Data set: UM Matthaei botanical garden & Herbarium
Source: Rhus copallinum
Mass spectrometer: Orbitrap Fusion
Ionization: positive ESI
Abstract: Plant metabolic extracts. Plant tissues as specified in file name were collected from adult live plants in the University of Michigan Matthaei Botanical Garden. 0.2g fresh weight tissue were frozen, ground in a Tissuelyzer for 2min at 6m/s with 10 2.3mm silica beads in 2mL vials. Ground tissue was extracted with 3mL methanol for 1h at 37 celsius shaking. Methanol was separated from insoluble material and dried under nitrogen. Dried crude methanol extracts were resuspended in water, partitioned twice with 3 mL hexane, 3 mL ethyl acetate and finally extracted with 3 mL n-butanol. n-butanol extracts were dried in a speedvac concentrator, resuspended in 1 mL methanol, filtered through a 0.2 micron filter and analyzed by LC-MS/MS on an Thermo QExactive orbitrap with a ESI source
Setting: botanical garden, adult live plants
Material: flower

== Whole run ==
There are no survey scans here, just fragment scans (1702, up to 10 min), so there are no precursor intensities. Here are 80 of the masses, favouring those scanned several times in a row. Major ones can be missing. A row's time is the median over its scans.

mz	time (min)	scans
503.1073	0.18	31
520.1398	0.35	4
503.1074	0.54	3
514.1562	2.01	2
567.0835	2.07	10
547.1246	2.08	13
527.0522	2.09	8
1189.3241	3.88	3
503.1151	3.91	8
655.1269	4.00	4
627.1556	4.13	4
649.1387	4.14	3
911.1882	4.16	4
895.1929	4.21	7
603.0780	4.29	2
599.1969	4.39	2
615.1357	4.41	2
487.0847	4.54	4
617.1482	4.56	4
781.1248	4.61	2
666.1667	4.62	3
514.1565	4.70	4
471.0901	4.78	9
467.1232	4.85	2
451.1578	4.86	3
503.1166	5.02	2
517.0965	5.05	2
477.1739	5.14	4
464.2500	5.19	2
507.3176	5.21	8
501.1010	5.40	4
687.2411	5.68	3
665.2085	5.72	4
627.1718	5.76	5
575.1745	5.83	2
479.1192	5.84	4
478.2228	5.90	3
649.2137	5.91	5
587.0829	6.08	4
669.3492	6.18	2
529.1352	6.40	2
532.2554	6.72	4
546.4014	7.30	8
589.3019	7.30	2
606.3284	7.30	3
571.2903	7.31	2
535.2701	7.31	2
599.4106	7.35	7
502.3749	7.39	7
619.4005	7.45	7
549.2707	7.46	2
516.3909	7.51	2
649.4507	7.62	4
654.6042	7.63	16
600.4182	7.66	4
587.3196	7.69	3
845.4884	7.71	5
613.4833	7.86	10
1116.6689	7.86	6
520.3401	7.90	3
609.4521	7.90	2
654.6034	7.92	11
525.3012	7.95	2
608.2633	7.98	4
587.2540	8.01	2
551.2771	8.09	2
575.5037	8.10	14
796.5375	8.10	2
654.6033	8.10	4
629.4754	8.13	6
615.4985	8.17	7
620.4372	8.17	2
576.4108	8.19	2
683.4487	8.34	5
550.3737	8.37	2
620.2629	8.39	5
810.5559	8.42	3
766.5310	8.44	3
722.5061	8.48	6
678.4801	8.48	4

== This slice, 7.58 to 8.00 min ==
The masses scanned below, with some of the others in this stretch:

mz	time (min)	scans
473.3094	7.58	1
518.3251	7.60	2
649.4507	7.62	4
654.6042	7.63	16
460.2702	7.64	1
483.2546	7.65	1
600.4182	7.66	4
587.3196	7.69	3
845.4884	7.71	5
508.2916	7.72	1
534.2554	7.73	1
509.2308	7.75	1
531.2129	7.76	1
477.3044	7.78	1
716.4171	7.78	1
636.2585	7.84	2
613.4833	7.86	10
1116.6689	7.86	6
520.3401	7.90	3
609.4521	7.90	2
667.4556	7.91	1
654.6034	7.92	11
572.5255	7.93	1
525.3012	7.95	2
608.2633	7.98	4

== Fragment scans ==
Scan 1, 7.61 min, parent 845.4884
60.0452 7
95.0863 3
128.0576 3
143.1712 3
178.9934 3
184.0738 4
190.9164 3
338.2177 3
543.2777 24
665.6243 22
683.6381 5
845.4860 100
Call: By mass alone: 95.0863 C7H11+, 60.0452 C2H6NO+. No formula scored well. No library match.

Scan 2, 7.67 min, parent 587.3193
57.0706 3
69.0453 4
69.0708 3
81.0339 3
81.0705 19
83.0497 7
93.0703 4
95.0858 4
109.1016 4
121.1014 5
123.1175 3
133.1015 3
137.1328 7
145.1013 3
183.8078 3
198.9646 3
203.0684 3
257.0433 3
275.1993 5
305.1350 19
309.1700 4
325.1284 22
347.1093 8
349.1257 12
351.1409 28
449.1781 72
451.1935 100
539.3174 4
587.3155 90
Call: By mass alone: 137.1328 C10H17+, 83.0497 C5H7O+, 81.0705 C6H9+. Formula candidates: C28H47N2O11+ 0.09; C31H48NaO9+ 0.09. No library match.

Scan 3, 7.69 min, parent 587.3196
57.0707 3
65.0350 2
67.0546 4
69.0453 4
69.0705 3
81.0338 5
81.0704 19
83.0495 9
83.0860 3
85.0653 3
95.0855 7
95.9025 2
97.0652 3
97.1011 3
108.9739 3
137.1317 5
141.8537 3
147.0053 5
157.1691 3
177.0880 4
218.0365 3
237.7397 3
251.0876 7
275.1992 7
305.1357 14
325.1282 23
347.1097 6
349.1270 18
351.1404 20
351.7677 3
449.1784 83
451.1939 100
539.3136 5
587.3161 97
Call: Likely formula C31H48O9 ([M+Na]+, ion C31H48NaO9+).
Assigned peaks: 587.3161 C31H48NaO9+ precursor; 451.1939 C21H32NaO9+; 449.1784 C21H30NaO9+; 351.1404 C16H24NaO7+; 347.1097 C16H20NaO7+; 325.1282 C16H21O7+; 305.1357 C15H22NaO5+; 275.1992 C16H28NaO2+; 147.0053 C6H4NaO3+; 137.1317 C10H17+; 95.0855 C7H11+; 83.0495 C5H7O+; 81.0704 C6H9+; 81.0338 C5H5O+; 67.0546 C5H7+

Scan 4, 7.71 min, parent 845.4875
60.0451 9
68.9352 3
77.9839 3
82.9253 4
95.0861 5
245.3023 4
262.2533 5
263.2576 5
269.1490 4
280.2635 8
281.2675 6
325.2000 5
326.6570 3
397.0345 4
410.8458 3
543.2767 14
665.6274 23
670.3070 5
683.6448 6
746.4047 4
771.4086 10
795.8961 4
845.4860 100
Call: By mass alone: 95.0861 C7H11+, 60.0451 C2H6NO+. No formula scored well. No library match.

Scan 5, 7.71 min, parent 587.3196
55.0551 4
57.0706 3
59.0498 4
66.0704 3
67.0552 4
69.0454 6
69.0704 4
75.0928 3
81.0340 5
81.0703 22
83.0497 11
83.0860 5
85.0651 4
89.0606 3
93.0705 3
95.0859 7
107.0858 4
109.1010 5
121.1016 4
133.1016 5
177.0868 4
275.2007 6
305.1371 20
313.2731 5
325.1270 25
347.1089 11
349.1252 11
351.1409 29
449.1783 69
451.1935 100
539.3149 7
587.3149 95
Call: By mass alone: 133.1016 C10H13+, 95.0859 C7H11+, 83.0497 C5H7O+, 81.0703 C6H9+, 81.0340 C5H5O+, 69.0454 C3H5N2+. Formula candidates: C31H48NaO9+ 0.15. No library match.

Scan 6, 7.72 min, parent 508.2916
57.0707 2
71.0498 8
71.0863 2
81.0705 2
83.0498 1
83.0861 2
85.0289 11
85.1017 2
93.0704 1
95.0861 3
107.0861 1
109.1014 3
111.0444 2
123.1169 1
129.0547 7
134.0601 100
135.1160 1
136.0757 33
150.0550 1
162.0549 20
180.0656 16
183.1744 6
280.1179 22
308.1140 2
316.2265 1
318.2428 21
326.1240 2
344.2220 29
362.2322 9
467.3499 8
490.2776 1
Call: Likely formula C27H41NO8 ([M+H]+, ion C27H42NO8+).
Assigned peaks: 362.2322 C21H32NO4+; 344.2220 C21H30NO3+; 318.2428 C20H32NO2+; 280.1179 C14H18NO5+; 183.1744 C12H23O+; 180.0656 C9H10NO3+; 162.0549 C9H8NO2+; 136.0757 C8H10NO+; 134.0601 C8H8NO+; 129.0547 C6H9O3+; 85.0289 C4H5O2+; 71.0498 C4H7O+
Possible structures for C27H41NO8 [M+H]+ (probability): CCCCCCCCCCCC(=O)NC(=Cc1ccc(OC2OC(C)C(O)C(O)C2O)cc1)C(=O)O (in silico), p=0.19; none of these, p=0.81

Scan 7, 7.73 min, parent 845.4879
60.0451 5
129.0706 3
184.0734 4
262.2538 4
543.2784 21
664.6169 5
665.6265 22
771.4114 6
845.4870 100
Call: By mass alone: 129.0706 C10H9+, 60.0451 C2H6NO+. No formula scored well. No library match.

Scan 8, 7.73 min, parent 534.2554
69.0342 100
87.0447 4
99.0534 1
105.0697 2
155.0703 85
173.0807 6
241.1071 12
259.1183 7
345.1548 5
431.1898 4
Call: Tentatively CC1CC(=O)OC(C)CC(=O)OC(C)CC(=O)OC(C)CC(=O)OC(C)CC(=O)OC(C)CC(=O)O1 (C24H36O12, [M+NH4]+).
Assigned peaks: 431.1898 C20H31O10+; 345.1548 C16H25O8+; 259.1183 C12H19O6+; 241.1071 C12H17O5+; 173.0807 C8H13O4+; 155.0703 C8H11O3+; 87.0447 C4H7O2+; 69.0342 C4H5O+
Possible structures for C24H36O12 [M+NH4]+ (probability): CC1CC(=O)OC(C)CC(=O)OC(C)CC(=O)OC(C)CC(=O)OC(C)CC(=O)OC(C)CC(=O)O1, p=0.53; none of these, p=0.47

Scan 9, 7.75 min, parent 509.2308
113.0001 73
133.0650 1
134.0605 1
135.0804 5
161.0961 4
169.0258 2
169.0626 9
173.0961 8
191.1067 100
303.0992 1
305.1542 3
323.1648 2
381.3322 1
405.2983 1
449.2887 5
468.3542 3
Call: Best ion formula, uncertain: C26H38O8P+.
Assigned peaks: 191.1067 C12H15O2+; 173.0961 C12H13O+; 169.0626 C5H14O4P+; 135.0804 C9H11O+; 113.0001 CH6O4P+

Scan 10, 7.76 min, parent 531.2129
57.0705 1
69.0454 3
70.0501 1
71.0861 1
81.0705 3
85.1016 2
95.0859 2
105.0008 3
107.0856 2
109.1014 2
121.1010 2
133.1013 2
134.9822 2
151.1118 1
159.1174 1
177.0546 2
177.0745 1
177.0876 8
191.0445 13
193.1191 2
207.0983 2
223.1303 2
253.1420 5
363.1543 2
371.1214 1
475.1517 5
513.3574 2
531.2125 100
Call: Best ion formula, uncertain: C26H37NaO8P+.
Assigned peaks: 531.2125 C26H37NaO8P+ precursor; 475.1517 C22H29NaO8P+ loss of C4H8; 363.1543 C14H29NaO7P+; 253.1420 C12H22NaO4+; 223.1303 C11H20NaO3+; 207.0983 C10H16NaO3+; 193.1191 C10H18NaO2+; 191.0445 C5H13NaO4P+; 177.0546 C10H9O3+; 159.1174 C12H15+; 151.1118 C10H15O+; 134.9822 CH5NaO4P+; 133.1013 C10H13+; 121.1010 C9H13+; 109.1014 C8H13+; 107.0856 C8H11+; 95.0859 C7H11+; 85.1016 C6H13+; 81.0705 C6H9+; 71.0861 C5H11+; 57.0705 C4H9+
Possible structures for C26H37O8P [M+Na]+ (probability): CCOP(=O)(COC1(C(=O)CO)CCC2C3CCC4=CC(=O)C=CC4(C)C3C(=O)CC21C)OCC, p=0.09; CCCCOP(=O)(OC)OCC(=O)C1(O)CCC2C3CCC4=CC(=O)C=CC4(C)C3C(=O)CC21C (in silico), p=0.07; none of these, p=0.84

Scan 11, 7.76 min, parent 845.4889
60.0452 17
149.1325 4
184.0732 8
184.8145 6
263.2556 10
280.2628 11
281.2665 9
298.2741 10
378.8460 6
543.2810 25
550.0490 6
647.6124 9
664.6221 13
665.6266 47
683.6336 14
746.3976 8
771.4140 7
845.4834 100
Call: By mass alone: 149.1325 C11H17+, 60.0452 C2H6NO+. No formula scored well. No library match.

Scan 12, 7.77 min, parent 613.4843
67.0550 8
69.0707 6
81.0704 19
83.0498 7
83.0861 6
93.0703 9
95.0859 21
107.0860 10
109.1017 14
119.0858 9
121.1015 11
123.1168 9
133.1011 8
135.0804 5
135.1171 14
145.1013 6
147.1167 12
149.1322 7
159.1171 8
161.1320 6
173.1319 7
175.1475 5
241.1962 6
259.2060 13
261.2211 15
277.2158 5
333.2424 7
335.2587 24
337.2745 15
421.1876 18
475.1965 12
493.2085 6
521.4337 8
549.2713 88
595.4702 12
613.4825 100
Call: Composition C39H65O5+; not identified further. Class: Glycerolipids.
Assigned peaks: 613.4825 C39H65O5+ precursor; 595.4702 C39H63O4+ loss of H2O; 521.4337 C36H57O2+ loss of C3H8O3; 337.2745 C21H37O3+; 335.2587 C21H35O3+; 333.2424 C21H33O3+; 277.2158 C18H29O2+; 261.2211 C18H29O+; 259.2060 C18H27O+; 241.1962 C18H25+; 175.1475 C13H19+; 173.1319 C13H17+; 161.1320 C12H17+; 159.1171 C12H15+; 149.1322 C11H17+; 147.1167 C11H15+; 145.1013 C11H13+; 135.1171 C10H15+; 135.0804 C9H11O+; 133.1011 C10H13+; 123.1168 C9H15+; 121.1015 C9H13+; 119.0858 C9H11+; 109.1017 C8H13+; 107.0860 C8H11+; 95.0859 C7H11+; 93.0703 C7H9+; 83.0861 C6H11+; 83.0498 C5H7O+; 81.0704 C6H9+; 69.0707 C5H9+; 67.0550 C5H7+

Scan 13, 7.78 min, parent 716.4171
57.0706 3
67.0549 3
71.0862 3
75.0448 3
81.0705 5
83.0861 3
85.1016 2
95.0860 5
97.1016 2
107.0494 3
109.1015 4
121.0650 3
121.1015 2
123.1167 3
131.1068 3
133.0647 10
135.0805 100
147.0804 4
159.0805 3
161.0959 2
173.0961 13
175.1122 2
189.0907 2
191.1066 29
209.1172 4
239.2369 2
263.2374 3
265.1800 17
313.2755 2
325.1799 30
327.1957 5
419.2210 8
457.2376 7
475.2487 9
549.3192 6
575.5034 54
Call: [M+NH4]+ of C43H54O8; a weak lead is CCCCOCC(O)COc1ccc(C(C)(C)c2ccc(OCC(O)COc3ccc(C(C)(C)c4ccc(OCC5CO5)cc4)cc3)cc2)cc1 or something close to it. Class: Benzene and substituted derivatives.
Assigned peaks: 549.3192 C34H45O6+; 475.2487 C30H35O5+; 457.2376 C30H33O4+; 419.2210 C27H31O4+; 327.1957 C21H27O3+; 325.1799 C21H25O3+; 265.1800 C16H25O3+; 209.1172 C12H17O3+; 191.1066 C12H15O2+; 173.0961 C12H13O+; 147.0804 C10H11O+; 135.0805 C9H11O+; 133.0647 C9H9O+; 95.0860 C7H11+; 81.0705 C6H9+
Possible structures for C43H54O8 [M+NH4]+ (probability): CCCCOCC(O)COc1ccc(C(C)(C)c2ccc(OCC(O)COc3ccc(C(C)(C)c4ccc(OCC5CO5)cc4)cc3)cc2)cc1, p=0.37; CC(C)COCC(O)COc1ccc(C(C)(C)c2ccc(OCC(O)COc3ccc(C(C)(C)c4ccc(OCC5CO5)cc4)cc3)cc2)cc1, p=0.15; none of these, p=0.48

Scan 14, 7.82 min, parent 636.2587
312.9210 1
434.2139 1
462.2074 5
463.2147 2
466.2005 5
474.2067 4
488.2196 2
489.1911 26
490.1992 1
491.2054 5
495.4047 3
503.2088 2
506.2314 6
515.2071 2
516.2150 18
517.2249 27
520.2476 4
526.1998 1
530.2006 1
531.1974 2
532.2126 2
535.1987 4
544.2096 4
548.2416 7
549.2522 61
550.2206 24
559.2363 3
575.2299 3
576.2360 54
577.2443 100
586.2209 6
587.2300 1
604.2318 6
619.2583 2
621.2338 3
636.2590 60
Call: Mass differences fit C2H4O2 to 576.2360. Formula candidates: C38H38NO8+ 0.39. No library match.

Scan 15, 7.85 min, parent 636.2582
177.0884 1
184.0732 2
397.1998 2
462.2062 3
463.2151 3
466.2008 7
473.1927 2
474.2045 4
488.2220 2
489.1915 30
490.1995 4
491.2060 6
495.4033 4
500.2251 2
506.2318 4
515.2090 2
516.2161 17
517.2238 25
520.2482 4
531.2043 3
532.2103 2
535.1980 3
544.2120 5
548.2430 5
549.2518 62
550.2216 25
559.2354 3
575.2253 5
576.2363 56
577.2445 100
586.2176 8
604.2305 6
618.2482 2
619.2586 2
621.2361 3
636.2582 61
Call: Mass differences fit C2H4O2 to 576.2363. Formula candidates: C38H38NO8+ 0.67. The first would be C38H37NO8 as [M+H]+. Assuming C38H38NO8+: assigned product ions: 604.2305 C37H34NO7+, 576.2363 C36H34NO6+, 550.2216 C34H32NO6+, 548.2430 C35H34NO5+, 544.2120 C35H30NO5+, 517.2238 C31H33O7+, 516.2161 C34H30NO4+, 506.2318 C33H32NO4+, 491.2060 C29H31O7+, 489.1915 C29H29O7+, 466.2008 C30H28NO4+. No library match.

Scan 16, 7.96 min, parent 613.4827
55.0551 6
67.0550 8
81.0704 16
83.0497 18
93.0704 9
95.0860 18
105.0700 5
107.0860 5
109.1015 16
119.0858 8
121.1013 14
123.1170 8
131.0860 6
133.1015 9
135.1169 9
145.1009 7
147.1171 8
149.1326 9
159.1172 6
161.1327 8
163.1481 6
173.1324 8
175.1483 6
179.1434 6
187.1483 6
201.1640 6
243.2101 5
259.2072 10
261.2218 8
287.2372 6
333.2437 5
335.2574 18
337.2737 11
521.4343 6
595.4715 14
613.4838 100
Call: Composition C39H65O5+; not identified further. Class: Glycerolipids.
Assigned peaks: 613.4838 C39H65O5+ precursor; 595.4715 C39H63O4+ loss of H2O; 521.4343 C36H57O2+ loss of C3H8O3; 337.2737 C21H37O3+; 335.2574 C21H35O3+; 333.2437 C21H33O3+; 287.2372 C20H31O+; 261.2218 C18H29O+; 259.2072 C18H27O+; 243.2101 C18H27+; 201.1640 C15H21+; 187.1483 C14H19+; 179.1434 C12H19O+; 175.1483 C13H19+; 173.1324 C13H17+; 163.1481 C12H19+; 161.1327 C12H17+; 159.1172 C12H15+; 149.1326 C11H17+; 147.1171 C11H15+; 145.1009 C11H13+; 135.1169 C10H15+; 133.1015 C10H13+; 131.0860 C10H11+; 123.1170 C9H15+; 121.1013 C9H13+; 119.0858 C9H11+; 109.1015 C8H13+; 107.0860 C8H11+; 105.0700 C8H9+; 95.0860 C7H11+; 93.0704 C7H9+; 83.0497 C5H7O+; 81.0704 C6H9+; 67.0550 C5H7+; 55.0551 C4H7+

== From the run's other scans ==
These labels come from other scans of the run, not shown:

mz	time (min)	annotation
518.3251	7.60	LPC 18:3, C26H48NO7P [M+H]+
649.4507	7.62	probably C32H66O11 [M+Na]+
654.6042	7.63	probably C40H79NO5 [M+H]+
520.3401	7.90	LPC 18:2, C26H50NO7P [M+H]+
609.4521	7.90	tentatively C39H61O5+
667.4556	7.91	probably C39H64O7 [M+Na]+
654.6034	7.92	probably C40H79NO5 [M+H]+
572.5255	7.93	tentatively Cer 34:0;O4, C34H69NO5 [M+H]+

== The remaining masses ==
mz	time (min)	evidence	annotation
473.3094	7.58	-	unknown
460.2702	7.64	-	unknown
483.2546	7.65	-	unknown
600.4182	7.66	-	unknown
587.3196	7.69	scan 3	probably C31H48O9 [M+Na]+
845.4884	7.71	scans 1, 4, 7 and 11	unknown
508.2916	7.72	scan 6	probably C27H41NO8 [M+H]+
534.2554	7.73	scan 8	tentatively CC1CC(=O)OC(C)CC(=O)OC(C)CC(=O)OC(C)CC(=O)OC(C)CC(=O)OC(C)CC(=O)O1, C24H36O12 [M+NH4]+, usually a lab contaminant
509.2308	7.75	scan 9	tentatively C26H38O8P+
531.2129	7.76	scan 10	tentatively C26H37NaO8P+
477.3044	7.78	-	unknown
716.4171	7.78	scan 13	tentatively CCCCOCC(O)COc1ccc(C(C)(C)c2ccc(OCC(O)COc3ccc(C(C)(C)c4ccc(OCC5CO5)cc4)cc3)cc2)cc1 or an isomer, C43H54O8 [M+NH4]+
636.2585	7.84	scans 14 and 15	unknown
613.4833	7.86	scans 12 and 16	C39H65O5+
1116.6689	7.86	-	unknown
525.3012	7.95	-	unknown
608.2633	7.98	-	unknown